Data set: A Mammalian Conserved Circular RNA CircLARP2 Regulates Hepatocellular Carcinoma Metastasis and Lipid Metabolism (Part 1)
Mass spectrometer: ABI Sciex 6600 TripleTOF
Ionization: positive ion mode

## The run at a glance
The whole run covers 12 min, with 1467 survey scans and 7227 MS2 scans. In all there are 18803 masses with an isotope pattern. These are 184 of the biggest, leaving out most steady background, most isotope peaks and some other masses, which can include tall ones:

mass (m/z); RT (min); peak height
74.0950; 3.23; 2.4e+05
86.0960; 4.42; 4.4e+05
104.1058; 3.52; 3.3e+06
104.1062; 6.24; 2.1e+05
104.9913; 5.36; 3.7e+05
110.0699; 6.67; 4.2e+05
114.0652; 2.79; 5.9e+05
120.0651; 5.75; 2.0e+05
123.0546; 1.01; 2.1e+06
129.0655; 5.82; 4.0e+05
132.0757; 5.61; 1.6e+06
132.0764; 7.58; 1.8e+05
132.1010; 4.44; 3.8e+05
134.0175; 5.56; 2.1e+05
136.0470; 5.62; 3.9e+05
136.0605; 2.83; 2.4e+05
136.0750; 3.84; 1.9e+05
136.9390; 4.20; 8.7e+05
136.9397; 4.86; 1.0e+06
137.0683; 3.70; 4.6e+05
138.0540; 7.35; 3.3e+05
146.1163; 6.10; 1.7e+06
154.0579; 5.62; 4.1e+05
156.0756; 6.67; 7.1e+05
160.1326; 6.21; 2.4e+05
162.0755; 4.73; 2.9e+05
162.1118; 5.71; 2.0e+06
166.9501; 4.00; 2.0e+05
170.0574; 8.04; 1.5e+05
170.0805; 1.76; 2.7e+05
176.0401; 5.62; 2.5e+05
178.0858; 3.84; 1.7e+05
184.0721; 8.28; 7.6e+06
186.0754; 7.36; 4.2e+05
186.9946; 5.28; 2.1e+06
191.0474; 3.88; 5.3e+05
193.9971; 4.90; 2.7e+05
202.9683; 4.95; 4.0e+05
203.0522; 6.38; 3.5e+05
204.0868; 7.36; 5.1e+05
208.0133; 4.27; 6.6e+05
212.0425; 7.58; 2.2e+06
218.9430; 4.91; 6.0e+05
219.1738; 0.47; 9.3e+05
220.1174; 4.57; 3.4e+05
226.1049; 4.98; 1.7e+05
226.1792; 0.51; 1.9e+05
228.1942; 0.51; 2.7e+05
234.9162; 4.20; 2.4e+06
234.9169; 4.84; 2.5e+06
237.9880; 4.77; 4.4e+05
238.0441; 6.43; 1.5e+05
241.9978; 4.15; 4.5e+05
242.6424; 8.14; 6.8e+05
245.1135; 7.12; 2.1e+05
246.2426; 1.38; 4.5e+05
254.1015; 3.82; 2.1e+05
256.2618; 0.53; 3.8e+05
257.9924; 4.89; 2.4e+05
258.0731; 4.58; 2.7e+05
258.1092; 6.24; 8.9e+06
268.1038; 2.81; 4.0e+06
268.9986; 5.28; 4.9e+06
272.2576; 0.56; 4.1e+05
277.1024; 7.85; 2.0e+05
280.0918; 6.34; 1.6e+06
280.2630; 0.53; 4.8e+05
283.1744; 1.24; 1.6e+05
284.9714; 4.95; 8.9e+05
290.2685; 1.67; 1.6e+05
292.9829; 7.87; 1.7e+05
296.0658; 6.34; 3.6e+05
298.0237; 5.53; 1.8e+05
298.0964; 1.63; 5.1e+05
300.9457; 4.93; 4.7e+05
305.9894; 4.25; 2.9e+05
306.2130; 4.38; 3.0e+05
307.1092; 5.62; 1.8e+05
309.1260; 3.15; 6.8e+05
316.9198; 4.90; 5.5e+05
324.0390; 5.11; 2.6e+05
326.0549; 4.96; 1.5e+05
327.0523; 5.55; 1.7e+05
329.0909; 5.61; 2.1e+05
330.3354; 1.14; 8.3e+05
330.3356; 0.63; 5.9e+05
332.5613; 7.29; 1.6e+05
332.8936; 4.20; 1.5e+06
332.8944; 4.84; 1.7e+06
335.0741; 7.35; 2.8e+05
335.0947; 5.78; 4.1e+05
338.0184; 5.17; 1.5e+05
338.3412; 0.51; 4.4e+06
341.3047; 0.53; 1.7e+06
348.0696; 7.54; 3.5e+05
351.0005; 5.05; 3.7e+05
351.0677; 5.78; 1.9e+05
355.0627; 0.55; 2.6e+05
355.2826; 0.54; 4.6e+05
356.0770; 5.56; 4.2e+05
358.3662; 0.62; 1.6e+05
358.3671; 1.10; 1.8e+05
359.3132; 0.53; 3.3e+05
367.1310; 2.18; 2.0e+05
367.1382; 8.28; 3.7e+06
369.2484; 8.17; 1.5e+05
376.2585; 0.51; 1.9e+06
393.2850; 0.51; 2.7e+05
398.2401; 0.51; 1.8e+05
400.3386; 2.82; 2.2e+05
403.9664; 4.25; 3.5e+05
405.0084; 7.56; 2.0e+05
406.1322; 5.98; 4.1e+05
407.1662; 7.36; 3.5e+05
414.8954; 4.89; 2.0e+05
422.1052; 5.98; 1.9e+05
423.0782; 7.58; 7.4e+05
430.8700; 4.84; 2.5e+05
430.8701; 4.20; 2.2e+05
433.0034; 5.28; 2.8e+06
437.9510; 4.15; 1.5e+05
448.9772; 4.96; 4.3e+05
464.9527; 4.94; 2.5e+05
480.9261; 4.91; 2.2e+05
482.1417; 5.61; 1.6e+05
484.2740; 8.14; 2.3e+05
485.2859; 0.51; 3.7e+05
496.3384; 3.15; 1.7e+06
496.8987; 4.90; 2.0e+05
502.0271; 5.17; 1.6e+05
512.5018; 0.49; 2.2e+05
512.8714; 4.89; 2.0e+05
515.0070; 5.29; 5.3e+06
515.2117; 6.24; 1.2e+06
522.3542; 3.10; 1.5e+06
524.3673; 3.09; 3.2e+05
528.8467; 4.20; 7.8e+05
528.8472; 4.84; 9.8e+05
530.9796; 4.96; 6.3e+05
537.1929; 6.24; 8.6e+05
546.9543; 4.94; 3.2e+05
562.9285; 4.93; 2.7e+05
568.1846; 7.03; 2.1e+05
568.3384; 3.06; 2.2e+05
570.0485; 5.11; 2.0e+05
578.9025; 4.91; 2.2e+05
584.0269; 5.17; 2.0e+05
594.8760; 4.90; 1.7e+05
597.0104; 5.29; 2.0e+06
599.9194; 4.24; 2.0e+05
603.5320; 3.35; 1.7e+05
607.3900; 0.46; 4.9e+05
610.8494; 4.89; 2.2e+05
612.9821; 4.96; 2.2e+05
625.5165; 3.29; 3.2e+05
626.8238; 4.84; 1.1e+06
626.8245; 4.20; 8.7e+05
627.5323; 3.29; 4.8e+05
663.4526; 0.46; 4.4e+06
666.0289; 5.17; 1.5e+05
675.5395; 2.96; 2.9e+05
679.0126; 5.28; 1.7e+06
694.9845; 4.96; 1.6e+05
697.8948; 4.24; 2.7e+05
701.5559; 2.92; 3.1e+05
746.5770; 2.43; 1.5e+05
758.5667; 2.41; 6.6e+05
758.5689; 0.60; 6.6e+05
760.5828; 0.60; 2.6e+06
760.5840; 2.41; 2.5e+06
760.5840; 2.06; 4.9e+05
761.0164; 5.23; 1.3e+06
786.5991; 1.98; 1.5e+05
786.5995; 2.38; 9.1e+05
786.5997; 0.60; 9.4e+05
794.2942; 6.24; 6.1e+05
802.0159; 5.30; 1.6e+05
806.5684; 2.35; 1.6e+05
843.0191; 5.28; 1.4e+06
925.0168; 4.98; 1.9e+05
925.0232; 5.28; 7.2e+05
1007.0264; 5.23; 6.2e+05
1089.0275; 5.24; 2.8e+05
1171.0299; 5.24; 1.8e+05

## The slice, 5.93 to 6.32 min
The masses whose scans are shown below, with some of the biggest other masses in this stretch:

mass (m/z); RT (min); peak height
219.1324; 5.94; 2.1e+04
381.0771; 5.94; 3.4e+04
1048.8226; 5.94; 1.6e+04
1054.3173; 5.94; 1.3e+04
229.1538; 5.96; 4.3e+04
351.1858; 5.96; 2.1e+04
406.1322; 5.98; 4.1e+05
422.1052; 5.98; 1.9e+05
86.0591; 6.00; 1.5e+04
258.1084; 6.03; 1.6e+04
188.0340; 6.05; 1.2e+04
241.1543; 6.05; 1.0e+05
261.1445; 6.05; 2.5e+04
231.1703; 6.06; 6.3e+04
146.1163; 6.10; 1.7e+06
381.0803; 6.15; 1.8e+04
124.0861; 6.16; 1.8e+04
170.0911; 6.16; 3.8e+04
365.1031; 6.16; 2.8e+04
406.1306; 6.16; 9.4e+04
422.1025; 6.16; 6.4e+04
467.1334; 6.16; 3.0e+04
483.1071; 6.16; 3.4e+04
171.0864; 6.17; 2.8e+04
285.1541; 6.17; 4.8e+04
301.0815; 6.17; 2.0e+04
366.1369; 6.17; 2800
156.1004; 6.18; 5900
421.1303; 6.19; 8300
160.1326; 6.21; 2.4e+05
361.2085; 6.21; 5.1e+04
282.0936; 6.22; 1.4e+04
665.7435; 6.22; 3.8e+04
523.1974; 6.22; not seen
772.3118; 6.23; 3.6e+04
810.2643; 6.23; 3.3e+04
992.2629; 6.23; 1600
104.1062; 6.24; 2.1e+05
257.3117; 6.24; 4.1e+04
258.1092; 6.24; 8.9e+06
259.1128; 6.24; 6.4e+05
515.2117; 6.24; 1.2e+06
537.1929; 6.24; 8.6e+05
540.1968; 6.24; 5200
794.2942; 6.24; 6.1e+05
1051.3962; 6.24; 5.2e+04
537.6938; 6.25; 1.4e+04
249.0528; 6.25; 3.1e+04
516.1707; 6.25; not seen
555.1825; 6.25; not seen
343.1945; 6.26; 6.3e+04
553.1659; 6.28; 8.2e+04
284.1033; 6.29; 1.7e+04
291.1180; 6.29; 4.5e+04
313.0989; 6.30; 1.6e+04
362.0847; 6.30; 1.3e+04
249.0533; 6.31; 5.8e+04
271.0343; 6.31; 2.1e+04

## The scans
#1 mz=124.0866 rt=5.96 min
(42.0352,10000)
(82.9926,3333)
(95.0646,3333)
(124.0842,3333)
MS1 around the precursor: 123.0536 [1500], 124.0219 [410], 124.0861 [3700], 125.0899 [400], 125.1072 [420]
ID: Ion formula C6H10N3+; adduct and structure open. This scan alone may not settle the call.

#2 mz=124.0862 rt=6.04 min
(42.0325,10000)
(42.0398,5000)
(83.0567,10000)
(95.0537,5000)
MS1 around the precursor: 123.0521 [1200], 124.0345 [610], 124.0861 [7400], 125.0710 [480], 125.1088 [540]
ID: Ion formula C6H10N3+; adduct and structure open. This scan alone may not settle the call. Some main peaks are unassigned, so the spectrum may be mixed.

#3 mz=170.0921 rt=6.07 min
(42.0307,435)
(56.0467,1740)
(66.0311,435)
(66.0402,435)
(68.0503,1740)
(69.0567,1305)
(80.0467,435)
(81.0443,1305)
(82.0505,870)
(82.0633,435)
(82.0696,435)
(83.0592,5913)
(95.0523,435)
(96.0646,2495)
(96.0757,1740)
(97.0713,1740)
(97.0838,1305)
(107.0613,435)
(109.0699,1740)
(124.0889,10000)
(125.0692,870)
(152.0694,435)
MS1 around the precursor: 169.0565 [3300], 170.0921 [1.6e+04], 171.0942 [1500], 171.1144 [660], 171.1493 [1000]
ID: Ion formula C7H12N3O2+; adduct and structure open. This ion alone may not settle the call.

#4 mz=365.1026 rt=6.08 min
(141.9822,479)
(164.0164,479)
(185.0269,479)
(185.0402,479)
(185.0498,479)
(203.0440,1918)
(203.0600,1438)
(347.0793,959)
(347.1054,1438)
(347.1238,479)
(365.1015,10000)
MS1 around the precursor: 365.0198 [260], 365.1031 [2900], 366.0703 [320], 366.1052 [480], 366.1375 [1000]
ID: Ion formula C12H22NaO11+; adduct and structure open. This scan alone may not settle the call.

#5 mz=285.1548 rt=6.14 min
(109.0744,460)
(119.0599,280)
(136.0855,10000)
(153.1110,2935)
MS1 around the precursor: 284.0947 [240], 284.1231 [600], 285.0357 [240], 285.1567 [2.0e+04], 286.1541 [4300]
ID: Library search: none. Tentative formulas, best first: C12H21N4O4+ 0.13.

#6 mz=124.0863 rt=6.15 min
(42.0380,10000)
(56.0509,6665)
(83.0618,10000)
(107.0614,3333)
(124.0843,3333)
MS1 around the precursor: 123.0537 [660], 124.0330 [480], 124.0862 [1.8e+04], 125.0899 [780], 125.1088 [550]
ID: Ion formula C6H10N3+; adduct and structure open. This scan alone may not settle the call.

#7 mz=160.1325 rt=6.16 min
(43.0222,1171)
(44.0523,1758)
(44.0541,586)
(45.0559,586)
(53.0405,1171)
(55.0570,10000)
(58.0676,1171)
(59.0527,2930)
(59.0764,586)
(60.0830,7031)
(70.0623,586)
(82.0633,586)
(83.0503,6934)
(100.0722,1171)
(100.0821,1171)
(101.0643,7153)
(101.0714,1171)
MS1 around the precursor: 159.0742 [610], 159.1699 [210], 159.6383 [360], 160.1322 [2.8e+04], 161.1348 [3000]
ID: Ion formula C8H18NO2+; adduct and structure open. This scan alone may not settle the call. Some main peaks are unassigned, so the spectrum may be mixed.

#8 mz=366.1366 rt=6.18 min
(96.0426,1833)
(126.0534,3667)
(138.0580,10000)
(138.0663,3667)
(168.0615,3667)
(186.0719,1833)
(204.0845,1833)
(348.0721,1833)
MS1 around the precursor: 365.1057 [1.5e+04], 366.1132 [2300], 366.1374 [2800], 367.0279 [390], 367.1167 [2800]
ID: Ion formula probably C14H24NO10+. This scan alone may not settle the call.

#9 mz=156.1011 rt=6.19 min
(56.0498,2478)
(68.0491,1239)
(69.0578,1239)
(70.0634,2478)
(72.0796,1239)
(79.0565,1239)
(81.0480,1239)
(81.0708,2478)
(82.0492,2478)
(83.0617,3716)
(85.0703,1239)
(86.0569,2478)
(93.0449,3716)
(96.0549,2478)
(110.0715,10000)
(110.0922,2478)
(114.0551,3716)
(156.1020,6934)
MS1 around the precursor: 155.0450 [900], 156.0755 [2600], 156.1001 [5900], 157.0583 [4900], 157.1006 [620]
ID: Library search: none. Formula: undetermined. Neutral losses: C3H6 to 114.0551. Low-mass fragments fit 114.0551 C5H8NO2+, 81.0708 C6H9+, 72.0796 C4H10N+, 68.0491 C4H6N+, 56.0498 C3H6N+.

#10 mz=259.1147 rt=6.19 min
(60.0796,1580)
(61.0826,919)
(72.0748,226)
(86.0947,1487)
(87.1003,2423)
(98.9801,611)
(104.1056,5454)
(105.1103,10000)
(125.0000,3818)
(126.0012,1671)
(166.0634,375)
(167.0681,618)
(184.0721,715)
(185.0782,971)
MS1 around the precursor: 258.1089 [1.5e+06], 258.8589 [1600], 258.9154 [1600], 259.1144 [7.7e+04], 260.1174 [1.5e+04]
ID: Ion formula probably C8H21NO6P+. The selected precursor is its M+1 isotope peak.

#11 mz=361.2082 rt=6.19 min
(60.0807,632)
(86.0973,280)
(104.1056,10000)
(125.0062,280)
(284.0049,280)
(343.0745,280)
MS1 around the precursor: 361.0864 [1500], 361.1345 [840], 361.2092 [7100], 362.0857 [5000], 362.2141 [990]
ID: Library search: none. Tentative formulas, best first: C15H29N4O6+ 0.13. Low-mass fragments fit 104.1056 C5H14NO+, 60.0807 C3H10N+.

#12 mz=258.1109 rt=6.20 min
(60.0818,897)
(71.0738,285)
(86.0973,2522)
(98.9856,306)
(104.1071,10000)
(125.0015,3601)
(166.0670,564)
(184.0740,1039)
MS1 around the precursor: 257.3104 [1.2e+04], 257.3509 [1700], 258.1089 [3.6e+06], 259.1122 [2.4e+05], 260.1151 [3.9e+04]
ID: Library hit: Glycero-3-phosphocholine; C8H20NO6P; [M+H]+; C[N+](C)(C)CCOP(=O)([O-])OCC(O)CO. (Glycerophospholipids).
Peaks:
  60.0818 C3H10N+
  86.0973 C5H12N+
  104.1071 C5H14NO+
  184.0740 C5H15NO4P+

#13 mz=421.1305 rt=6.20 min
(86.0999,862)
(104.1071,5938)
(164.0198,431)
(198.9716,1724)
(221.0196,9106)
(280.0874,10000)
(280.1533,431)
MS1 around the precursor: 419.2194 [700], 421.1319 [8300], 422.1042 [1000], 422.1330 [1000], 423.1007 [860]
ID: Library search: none. Formula: undetermined. Low-mass fragments fit 104.1071 C5H14NO+.

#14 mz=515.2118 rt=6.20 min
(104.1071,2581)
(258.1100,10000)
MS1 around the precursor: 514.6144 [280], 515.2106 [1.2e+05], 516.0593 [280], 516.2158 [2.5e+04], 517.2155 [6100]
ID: Elutes with scan 12, and together they fit one molecule, C8H20NO6P, as [M+H]+ there and [2M+H]+ here. The ion is then C16H41N2O12P2+.
Peaks:
  104.1071 C5H14NO+

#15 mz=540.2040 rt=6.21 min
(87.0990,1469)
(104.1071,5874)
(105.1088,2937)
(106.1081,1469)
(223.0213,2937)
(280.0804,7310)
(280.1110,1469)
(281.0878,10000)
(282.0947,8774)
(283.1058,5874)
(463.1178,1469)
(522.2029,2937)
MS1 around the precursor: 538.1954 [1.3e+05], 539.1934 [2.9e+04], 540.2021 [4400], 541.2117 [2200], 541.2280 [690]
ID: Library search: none. Formula: undetermined. Low-mass fragments fit 104.1071 C5H14NO+.

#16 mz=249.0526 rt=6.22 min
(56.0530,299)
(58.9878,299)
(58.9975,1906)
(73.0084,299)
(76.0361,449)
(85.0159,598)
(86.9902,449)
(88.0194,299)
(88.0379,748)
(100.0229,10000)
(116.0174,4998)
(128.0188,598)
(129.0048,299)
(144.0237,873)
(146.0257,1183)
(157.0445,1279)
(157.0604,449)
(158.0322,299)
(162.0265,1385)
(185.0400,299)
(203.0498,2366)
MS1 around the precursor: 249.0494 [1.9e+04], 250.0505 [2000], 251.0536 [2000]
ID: Ion formula C8H13N2O5S+; adduct and structure open. This scan alone may not settle the call.

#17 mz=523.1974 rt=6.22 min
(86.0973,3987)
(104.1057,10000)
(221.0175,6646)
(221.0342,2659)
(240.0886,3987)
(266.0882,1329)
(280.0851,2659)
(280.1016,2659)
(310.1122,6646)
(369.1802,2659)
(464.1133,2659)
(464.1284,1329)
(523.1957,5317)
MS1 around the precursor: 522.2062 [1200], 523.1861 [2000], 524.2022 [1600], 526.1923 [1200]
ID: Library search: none. Formula: undetermined. Low-mass fragments fit 104.1057 C5H14NO+, 86.0973 C5H12N+.

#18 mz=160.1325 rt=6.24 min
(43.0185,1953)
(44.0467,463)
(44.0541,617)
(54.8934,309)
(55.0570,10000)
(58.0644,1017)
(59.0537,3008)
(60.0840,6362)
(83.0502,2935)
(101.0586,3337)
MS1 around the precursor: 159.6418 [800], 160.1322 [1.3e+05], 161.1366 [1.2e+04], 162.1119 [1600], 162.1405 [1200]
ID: Ion formula C8H18NO2+; adduct and structure open. This scan alone may not settle the call. Some main peaks are unassigned, so the spectrum may be mixed.

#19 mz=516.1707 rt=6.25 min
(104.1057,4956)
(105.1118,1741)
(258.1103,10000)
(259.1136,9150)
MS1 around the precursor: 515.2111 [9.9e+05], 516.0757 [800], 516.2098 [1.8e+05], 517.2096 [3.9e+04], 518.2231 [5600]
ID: Ion formula C24H24F6N3O3+; adduct and structure open. Confidence 0.92.
Peaks:
  104.1057 C5H14NO+

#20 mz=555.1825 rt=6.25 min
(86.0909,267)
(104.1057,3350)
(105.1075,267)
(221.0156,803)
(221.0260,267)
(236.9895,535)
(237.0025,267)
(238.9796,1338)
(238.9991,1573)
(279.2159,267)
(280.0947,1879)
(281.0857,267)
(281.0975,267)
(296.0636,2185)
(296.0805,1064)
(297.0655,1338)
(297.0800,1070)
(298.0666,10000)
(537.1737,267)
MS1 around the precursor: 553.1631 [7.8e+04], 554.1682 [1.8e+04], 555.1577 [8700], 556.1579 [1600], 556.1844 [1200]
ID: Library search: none. Tentative formulas, best first: C24H31N2O13+ 0.30. Low-mass fragments fit 104.1057 C5H14NO+.

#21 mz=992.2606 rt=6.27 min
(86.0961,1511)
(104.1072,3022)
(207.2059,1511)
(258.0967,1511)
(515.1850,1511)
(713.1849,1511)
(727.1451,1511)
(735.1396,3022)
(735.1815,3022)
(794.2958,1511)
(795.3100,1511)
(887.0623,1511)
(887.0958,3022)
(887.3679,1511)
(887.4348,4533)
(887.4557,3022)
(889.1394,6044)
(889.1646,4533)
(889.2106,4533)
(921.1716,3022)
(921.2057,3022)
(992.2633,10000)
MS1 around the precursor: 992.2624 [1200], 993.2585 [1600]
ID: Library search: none. Formula: undetermined. Low-mass fragments fit 104.1072 C5H14NO+, 86.0961 C5H12N+.

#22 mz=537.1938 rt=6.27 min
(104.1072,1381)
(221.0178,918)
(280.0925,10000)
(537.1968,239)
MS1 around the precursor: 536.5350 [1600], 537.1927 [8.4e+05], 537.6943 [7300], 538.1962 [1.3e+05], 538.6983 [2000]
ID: Elutes with scan 12, and the two masses fit one molecule, C8H20NO6P, as [M+H]+ there and [2M+Na]+ here. The ion is then C16H40N2NaO12P2+.
Peaks:
  104.1072 C5H14NO+
  537.1968 C16H40N2NaO12P2+ precursor

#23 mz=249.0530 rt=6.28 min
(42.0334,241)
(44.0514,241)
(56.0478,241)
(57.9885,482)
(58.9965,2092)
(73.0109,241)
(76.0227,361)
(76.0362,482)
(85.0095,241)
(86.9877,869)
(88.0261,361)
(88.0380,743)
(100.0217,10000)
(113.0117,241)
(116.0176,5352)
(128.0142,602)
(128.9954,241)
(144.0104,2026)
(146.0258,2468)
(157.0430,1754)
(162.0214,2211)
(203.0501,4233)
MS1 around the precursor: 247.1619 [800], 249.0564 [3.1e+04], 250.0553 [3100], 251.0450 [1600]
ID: Likely formula C8H12N2O5S ([M+H]+, ion C8H13N2O5S+). Confidence 0.98. Likely class: Carboxylic acids and derivatives.
Structure candidates for C8H12N2O5S [M+H]+, most likely first:
  CC1(C(=O)O)NC(C(=O)NCC(=O)O)CS1 (in silico) 17%
  O=C(O)CNC(=O)C1CSCC(C(=O)O)N1 (in silico) 3%
  none of these 80%
Peaks:
  88.0380 C3H6NO2+
  100.0217 C4H6NS+
  144.0104 C5H6NO2S+
  146.0258 C5H8NO2S+
  157.0430 C6H9N2OS+
  162.0214 C5H8NO3S+

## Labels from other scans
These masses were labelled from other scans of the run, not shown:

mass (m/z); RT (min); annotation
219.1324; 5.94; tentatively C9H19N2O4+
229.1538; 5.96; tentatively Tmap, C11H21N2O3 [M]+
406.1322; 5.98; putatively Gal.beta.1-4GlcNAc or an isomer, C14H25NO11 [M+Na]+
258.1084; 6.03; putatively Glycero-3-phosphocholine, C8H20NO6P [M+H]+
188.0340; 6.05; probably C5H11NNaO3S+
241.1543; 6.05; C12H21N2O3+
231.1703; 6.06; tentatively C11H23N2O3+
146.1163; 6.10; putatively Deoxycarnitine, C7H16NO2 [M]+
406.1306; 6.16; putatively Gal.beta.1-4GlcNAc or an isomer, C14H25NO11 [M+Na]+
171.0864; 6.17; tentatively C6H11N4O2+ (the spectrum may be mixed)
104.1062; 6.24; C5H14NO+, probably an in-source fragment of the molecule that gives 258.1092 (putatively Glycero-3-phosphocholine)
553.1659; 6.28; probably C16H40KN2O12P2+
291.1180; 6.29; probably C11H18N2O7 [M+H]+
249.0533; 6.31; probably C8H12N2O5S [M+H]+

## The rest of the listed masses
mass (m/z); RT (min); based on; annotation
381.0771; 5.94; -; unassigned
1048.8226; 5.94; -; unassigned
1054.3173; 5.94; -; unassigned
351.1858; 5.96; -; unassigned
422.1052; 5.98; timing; probably [M+K]+ of the molecule that gives 406.1322 (putatively Gal.beta.1-4GlcNAc or an isomer)
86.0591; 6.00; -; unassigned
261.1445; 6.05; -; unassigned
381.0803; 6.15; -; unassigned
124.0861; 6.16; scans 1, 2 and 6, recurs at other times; probably C6H10N3+ (perhaps background, or a peak's tail)
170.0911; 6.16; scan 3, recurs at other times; probably C7H12N3O2+ (perhaps background, or a peak's tail)
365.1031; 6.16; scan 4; probably C12H22NaO11+
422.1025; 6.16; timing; probably [M+K]+ of the molecule that gives 406.1306 (putatively Gal.beta.1-4GlcNAc or an isomer)
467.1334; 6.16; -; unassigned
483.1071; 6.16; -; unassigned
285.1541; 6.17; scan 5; unassigned
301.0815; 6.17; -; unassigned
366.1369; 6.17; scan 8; tentatively C14H24NO10+
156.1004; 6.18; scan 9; unassigned
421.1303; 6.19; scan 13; unassigned
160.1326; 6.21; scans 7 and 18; probably C8H18NO2+ (the spectrum may be mixed)
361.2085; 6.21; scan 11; unassigned
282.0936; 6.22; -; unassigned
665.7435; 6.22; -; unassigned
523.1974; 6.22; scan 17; unassigned
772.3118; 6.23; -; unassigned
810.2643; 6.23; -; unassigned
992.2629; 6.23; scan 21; unassigned
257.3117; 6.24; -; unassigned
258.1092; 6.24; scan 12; putatively Glycero-3-phosphocholine, C8H20NO6P [M+H]+
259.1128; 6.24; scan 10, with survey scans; probably an isotope peak of 258.1092
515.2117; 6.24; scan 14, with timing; probably [2M+H]+ of the molecule that gives 258.1092 (putatively Glycero-3-phosphocholine)
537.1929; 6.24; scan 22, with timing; probably [2M+Na]+ of the molecule that gives 258.1092 (putatively Glycero-3-phosphocholine)
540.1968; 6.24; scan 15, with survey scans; probably an isotope peak of 537.1929
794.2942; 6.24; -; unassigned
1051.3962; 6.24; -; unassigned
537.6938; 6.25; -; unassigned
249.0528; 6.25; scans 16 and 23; probably C8H12N2O5S [M+H]+
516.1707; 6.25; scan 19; C24H24F6N3O3+ (not in the survey scan, so doubtful)
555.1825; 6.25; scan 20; unassigned
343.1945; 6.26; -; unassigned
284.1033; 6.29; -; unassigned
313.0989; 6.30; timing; probably [M+Na]+ of the molecule that gives 291.1180 (C11H18N2O7)
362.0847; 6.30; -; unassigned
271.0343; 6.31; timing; probably [M+Na]+ of the molecule that gives 249.0533 (C8H12N2O5S)

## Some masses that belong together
- At 5.98 min, 2 masses probably come from one molecule, putatively Gal.beta.1-4GlcNAc or an isomer (C14H25NO11): 406.1322 [M+Na]+ and 422.1052 [M+K]+.
- At 6.16 min, 2 masses probably come from one molecule, putatively Gal.beta.1-4GlcNAc or an isomer (C14H25NO11): 406.1306 [M+Na]+ and 422.1025 [M+K]+.
- At 6.24 min, 4 masses probably come from one molecule, putatively Glycero-3-phosphocholine (C8H20NO6P): 258.1092 [M+H]+, 515.2117 [2M+H]+, 537.1929 [2M+Na]+ and 104.1062 fragment.
- At 6.29 min, 2 masses probably come from one molecule, C11H18N2O7: 291.1180 [M+H]+ and 313.0989 [M+Na]+.
- At 6.31 min, 2 masses probably come from one molecule, C8H12N2O5S: 249.0533 [M+H]+ and 271.0343 [M+Na]+.